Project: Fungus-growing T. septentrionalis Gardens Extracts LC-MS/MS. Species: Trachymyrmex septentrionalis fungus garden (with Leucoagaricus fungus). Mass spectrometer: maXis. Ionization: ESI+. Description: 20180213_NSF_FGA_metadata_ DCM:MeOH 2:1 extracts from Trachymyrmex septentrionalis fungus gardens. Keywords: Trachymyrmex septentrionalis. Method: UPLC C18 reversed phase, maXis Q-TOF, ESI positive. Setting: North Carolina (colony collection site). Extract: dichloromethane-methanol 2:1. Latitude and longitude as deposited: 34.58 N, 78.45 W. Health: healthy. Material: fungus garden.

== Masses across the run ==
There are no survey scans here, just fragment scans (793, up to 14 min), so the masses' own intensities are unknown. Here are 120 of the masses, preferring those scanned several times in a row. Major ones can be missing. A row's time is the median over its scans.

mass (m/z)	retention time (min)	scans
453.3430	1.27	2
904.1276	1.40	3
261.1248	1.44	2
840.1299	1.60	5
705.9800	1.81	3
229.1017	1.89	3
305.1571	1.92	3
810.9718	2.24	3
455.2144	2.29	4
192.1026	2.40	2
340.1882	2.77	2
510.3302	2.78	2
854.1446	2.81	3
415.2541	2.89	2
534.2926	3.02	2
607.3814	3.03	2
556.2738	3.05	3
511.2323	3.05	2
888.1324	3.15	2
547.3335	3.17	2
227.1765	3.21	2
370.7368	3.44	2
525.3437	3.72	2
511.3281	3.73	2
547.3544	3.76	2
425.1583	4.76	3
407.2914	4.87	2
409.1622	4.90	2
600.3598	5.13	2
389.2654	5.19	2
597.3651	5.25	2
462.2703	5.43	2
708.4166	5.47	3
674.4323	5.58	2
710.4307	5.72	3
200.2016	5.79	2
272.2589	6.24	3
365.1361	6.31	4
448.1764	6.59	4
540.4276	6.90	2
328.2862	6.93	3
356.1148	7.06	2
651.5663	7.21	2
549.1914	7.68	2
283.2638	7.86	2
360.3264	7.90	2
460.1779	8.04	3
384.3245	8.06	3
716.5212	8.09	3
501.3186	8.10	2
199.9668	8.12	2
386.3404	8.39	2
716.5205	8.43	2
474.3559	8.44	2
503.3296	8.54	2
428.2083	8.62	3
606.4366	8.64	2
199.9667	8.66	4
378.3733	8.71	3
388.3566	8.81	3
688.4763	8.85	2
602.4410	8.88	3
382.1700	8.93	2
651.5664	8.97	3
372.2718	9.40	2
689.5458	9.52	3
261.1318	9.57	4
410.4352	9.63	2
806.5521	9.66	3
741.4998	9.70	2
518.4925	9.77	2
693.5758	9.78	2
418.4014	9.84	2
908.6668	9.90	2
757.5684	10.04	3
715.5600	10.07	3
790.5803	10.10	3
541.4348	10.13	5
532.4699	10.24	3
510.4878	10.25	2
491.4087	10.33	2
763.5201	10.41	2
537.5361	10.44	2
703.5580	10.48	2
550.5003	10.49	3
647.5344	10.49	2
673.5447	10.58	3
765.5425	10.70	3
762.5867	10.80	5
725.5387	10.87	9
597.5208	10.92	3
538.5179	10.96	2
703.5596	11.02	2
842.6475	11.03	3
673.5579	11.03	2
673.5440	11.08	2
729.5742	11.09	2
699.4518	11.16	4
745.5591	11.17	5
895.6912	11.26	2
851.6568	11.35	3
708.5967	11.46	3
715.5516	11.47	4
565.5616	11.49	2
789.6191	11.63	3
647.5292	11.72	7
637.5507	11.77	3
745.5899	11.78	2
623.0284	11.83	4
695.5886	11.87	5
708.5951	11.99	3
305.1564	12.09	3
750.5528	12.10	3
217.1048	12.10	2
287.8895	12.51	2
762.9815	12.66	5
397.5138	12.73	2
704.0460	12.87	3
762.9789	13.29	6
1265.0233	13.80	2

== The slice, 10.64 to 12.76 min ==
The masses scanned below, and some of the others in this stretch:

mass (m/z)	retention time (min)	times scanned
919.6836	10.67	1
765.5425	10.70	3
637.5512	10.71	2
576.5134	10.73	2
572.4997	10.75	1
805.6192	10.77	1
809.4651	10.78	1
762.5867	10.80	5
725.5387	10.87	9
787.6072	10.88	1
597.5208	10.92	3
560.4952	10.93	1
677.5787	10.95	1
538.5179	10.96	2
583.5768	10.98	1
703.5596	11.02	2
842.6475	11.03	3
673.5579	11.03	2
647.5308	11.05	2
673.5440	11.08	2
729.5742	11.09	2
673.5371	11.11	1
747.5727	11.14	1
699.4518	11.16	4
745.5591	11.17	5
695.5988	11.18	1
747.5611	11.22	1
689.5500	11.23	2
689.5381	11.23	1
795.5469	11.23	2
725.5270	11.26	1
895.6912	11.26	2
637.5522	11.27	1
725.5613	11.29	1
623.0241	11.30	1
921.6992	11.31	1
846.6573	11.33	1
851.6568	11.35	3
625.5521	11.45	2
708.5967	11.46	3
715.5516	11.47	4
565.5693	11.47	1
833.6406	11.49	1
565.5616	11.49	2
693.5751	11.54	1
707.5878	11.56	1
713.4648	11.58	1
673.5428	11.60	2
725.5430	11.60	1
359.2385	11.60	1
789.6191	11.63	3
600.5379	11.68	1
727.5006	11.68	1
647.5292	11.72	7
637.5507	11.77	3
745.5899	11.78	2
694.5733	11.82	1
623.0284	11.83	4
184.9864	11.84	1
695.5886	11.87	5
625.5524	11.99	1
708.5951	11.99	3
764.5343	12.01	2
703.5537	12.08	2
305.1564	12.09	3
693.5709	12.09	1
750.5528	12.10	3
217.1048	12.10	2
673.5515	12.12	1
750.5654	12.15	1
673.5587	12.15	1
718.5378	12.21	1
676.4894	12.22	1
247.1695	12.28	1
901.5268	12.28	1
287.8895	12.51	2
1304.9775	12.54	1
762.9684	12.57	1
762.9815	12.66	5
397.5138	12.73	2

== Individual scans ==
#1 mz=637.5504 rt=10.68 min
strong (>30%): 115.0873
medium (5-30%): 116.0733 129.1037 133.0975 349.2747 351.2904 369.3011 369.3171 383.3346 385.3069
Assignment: Likely formula C38H72N2O5 ([M+H]+, ion C38H73N2O5+).
Chance of each structure for C38H72N2O5 [M+H]+: 0.15 CCCCCCCC=CCCCCCCCC(=O)OC(CCCCCCCC)CCCCCCC(=O)NC(CCCN)C(=O)O; 0.11 CCCCCCC=CCCCCCCCC(=O)OC(CCCCCCCC)CCCCCCCC(=O)NC(CCCN)C(=O)O; 0.06 CCCCCCCCCC=CCCCCCCCC(=O)OC(CCCCCC)CCCCCCC(=O)NC(CCCN)C(=O)O; 0.68 other
Peak assignments: m/z 115.0873 C5H11N2O+; m/z 133.0975 C5H13N2O2+; m/z 349.2747 C22H37O3+; m/z 351.2904 C22H39O3+; m/z 369.3011 C22H41O4+; m/z 385.3069 C21H41N2O4+

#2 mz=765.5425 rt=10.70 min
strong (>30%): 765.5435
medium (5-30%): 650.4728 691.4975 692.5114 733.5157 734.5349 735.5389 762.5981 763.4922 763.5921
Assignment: Neutral losses: CH4O to 733.5157.

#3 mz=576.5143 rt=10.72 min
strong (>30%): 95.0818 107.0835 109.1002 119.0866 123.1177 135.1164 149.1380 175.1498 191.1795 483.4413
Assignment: Ion formula probably C40H66NO+. Some main peaks are unassigned, so the spectrum may be mixed.

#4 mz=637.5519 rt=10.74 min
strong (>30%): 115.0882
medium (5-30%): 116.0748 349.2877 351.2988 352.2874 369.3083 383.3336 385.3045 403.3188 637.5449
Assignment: Ion formula probably C38H73N2O5+. A better scan would help confirm this.

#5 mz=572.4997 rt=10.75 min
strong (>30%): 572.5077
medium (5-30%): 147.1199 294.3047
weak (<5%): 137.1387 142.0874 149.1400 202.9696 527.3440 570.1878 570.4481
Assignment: By mass alone: 149.1400 C5H17N4O+, 142.0874 C7H12NO2+.

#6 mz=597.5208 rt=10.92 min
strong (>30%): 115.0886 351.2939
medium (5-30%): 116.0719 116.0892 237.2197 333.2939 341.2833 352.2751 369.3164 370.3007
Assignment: Ion formula probably C35H69N2O5+. Some main peaks are unassigned, so the spectrum may be mixed.

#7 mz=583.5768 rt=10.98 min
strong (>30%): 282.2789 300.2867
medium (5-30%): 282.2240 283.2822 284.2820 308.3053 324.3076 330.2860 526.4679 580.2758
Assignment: Tentatively the lipid Cer 36:1;O2 (C36H71NO3, [M+NH4]+).
Peak assignments: m/z 282.2789 C18H36NO+

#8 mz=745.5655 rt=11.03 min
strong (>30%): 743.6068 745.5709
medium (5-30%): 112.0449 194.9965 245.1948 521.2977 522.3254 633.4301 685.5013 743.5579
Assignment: No annotation.

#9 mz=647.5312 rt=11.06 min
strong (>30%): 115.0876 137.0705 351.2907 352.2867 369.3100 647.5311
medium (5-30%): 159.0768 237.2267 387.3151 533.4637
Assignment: By mass alone: 115.0876 C5H11N2O+.

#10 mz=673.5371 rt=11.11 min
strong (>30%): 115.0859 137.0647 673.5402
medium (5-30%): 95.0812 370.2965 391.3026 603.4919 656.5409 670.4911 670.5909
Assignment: By mass alone: 115.0859 C5H11N2O+.

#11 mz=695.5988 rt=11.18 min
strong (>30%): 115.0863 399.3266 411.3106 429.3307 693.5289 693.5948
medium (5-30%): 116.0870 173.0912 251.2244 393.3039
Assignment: By mass alone: 115.0863 C5H11N2O+.

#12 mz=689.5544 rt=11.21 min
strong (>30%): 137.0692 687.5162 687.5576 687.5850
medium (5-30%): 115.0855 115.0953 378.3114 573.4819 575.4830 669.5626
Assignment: By mass alone: 115.0855 C5H11N2O+.

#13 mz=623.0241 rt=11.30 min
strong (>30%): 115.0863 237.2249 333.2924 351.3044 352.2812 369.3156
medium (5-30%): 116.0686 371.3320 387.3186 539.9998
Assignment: By mass alone: 115.0863 C5H11N2O+.

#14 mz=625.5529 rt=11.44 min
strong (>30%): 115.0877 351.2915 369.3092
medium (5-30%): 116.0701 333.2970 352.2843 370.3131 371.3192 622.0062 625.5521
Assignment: Ion formula probably C37H73N2O5+. Class: Carboxylic acids and derivatives.
Chance of each structure for C37H72N2O5 [M+H]+: 0.18 CCCCCCCCCCCCCCCC(=O)OC(CCCCCCCC)CCCCCCC(=O)NC(CCCN)C(=O)O; 0.13 CCCCCCCCCCCCCCCC(=O)OC(CCCCCCCCCCCCC)CC(=O)NC(CCCN)C(=O)O; 0.69 other
Peak assignments: m/z 115.0877 C5H11N2O+; m/z 116.0701 C5H10NO2+; m/z 351.2915 C22H39O3+; m/z 352.2843 C21H38NO3+; m/z 369.3092 C21H41N2O3+; m/z 625.5521 precursor

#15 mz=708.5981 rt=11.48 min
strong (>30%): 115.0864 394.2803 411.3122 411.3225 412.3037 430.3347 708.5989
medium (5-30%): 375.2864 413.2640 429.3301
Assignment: By mass alone: 115.0864 C5H11N2O+.

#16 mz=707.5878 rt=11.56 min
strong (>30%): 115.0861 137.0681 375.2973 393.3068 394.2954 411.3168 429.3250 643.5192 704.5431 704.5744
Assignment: By mass alone: 115.0861 C5H11N2O+.

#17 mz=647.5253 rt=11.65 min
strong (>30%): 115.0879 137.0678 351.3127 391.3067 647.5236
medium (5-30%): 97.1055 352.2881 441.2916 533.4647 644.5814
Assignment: By mass alone: 115.0879 C5H11N2O+.

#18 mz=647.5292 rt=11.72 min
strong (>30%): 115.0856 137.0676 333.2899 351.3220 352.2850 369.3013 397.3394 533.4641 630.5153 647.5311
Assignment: By mass alone: 115.0856 C5H11N2O+.

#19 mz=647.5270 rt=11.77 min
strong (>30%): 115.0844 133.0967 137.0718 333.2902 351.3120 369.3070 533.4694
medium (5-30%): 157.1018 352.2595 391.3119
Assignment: By mass alone: 157.1018 C12H13+, 133.0967 C5H13N2O2+.

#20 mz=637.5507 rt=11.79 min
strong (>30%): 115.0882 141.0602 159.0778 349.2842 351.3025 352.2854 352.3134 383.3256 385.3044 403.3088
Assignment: Ion formula probably C38H73N2O5+.
Chance of each structure for C38H72N2O5 [M+H]+: 0.14 CCCCCCCC=CCCCCCCCC(=O)OC(CCCCCCCC)CCCCCCC(=O)NC(CCCN)C(=O)O; 0.08 CCCCCCC=CCCCCCCCC(=O)OC(CCCCCCCC)CCCCCCCC(=O)NC(CCCN)C(=O)O; 0.04 CCCCCC=CCCCCCCCC(=O)OC(CCCCCCCCC)CCCCCCCC(=O)NC(CCCN)C(=O)O; 0.74 other
Peak assignments: m/z 159.0778 C6H11N2O3+; m/z 349.2842 C21H37N2O2+; m/z 351.3025 C21H39N2O2+; m/z 352.2854 C21H38NO3+; m/z 383.3256 C22H43N2O3+; m/z 385.3044 C21H41N2O4+

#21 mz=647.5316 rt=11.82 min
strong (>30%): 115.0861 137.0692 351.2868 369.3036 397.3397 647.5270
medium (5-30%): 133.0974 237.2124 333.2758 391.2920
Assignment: By mass alone: 115.0861 C5H11N2O+.

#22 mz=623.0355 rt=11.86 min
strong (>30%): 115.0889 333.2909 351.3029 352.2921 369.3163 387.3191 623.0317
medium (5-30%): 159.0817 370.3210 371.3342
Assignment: Unassigned.

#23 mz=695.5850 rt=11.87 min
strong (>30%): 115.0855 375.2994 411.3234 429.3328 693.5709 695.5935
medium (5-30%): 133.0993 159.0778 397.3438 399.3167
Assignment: By mass alone: 115.0855 C5H11N2O+.

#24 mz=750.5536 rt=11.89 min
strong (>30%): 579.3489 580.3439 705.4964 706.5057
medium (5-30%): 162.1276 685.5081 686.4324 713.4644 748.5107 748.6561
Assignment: Neutral losses: C2H7N to 705.4964. By mass alone: 162.1276 C11H16N+.

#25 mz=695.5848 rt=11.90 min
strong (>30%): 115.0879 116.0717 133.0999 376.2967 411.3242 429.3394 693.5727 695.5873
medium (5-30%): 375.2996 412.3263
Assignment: By mass alone: 116.0717 C5H10NO2+, 115.0879 C5H11N2O+.

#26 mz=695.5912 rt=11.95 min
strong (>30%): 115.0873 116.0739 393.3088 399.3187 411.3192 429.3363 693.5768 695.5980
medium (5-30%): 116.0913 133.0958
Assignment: By mass alone: 115.0873 C5H11N2O+.

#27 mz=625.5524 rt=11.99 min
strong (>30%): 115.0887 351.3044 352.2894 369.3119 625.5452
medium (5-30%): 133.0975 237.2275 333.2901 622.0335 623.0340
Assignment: Composition C37H73N2O5+; not identified further. Some main peaks are unassigned, so the spectrum may be mixed.

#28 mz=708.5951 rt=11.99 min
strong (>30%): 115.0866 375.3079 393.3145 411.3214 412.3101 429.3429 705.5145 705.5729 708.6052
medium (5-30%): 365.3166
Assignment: By mass alone: 115.0866 C5H11N2O+.

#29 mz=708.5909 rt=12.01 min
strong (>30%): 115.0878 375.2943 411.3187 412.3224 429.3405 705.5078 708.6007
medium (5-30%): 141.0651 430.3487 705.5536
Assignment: By mass alone: 115.0878 C5H11N2O+.

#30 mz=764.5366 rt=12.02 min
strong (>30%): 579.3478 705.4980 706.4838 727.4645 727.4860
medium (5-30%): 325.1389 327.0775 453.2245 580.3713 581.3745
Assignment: Ion formula probably C40H79NO10P+. A better scan would help confirm this.

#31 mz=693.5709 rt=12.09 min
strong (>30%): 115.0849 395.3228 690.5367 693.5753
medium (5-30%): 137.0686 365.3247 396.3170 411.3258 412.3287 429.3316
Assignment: Unassigned.

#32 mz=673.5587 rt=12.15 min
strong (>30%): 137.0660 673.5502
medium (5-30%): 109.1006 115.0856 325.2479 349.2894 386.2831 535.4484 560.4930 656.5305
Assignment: Neutral losses: NH3 to 656.5305. By mass alone: 115.0856 C5H11N2O+.

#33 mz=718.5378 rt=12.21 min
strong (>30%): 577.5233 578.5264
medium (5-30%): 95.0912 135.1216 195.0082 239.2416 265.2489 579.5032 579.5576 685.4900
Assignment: Lipid: PE 34:1 (C39H76NO8P, [M+H]+).
Peak assignments: m/z 577.5233 C37H69O4+; m/z 578.5264 C33H73NO4P+; m/z 579.5032 C36H67O5+

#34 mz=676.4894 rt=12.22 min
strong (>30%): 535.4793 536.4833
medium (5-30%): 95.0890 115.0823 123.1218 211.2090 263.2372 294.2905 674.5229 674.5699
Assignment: Composition C36H71NO8P+; not identified further.

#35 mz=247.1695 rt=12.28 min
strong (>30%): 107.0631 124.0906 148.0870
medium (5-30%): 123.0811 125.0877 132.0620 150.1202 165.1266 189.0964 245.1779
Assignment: Ion formula probably C16H23O2+. Some main peaks are unassigned, so the spectrum may be mixed.

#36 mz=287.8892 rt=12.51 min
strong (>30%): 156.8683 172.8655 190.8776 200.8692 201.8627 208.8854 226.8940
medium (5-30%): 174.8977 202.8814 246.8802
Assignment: Ion formula probably C4H5Cl2KNO5S+. A better scan would help confirm this. Some main peaks are unassigned, so the spectrum may be mixed.

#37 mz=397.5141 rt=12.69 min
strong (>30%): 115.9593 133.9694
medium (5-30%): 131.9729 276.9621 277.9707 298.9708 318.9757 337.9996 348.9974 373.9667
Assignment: Likely inorganic or metal-containing ion. A better scan would help confirm this.

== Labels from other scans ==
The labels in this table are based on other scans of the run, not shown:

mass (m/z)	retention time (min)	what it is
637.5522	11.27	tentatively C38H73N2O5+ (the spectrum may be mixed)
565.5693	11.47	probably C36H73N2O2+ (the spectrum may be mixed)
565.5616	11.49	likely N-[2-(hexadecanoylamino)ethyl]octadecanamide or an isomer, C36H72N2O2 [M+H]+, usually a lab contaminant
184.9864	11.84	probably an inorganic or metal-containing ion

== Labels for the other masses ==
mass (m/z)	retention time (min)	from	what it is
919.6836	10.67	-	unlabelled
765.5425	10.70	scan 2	unlabelled
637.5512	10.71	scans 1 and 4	probably C38H72N2O5 [M+H]+
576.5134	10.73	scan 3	tentatively C40H66NO+ (the spectrum may be mixed)
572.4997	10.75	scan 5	unlabelled
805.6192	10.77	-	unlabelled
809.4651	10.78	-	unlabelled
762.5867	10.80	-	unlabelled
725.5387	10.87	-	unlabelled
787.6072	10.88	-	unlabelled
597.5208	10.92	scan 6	tentatively C35H69N2O5+ (the spectrum may be mixed)
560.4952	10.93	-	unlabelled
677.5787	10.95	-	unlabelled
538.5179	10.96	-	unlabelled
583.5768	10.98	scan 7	tentatively Cer 36:1;O2, C36H71NO3 [M+NH4]+
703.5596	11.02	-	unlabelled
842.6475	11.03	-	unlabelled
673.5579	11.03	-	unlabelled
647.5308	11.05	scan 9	unlabelled
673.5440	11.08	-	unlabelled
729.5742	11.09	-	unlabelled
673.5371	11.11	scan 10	unlabelled
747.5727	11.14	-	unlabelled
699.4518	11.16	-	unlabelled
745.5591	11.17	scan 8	unlabelled
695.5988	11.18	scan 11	unlabelled
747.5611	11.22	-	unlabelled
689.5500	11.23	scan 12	unlabelled
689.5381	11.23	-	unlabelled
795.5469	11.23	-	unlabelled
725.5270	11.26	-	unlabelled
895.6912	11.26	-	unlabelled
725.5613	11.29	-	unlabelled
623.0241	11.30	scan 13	unlabelled
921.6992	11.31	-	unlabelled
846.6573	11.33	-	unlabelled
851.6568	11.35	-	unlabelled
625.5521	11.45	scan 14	tentatively C37H73N2O5+
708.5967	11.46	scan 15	unlabelled
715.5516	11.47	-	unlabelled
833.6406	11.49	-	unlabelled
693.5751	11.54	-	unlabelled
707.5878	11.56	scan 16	unlabelled
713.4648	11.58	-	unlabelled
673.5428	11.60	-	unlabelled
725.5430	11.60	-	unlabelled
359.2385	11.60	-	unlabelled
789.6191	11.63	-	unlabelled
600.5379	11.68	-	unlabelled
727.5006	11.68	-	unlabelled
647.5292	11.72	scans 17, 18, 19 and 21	unlabelled
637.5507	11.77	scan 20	tentatively C38H73N2O5+
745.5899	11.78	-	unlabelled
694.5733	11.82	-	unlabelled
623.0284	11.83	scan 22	unlabelled
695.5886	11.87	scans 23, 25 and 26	unlabelled
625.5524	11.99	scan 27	probably C37H73N2O5+ (the spectrum may be mixed)
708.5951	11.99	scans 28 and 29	unlabelled
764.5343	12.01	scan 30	tentatively C40H79NO10P+
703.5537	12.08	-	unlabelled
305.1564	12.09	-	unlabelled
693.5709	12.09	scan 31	unlabelled
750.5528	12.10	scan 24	unlabelled
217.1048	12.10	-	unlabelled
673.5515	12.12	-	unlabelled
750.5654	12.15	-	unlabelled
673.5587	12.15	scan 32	unlabelled
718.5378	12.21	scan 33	PE 34:1, C39H76NO8P [M+H]+
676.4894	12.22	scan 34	probably C36H71NO8P+
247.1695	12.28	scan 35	tentatively C16H23O2+ (the spectrum may be mixed)
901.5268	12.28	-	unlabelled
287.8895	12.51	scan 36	tentatively C4H5Cl2KNO5S+ (the spectrum may be mixed)
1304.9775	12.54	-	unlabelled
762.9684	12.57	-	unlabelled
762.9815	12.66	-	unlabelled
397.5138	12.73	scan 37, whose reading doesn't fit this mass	unlabelled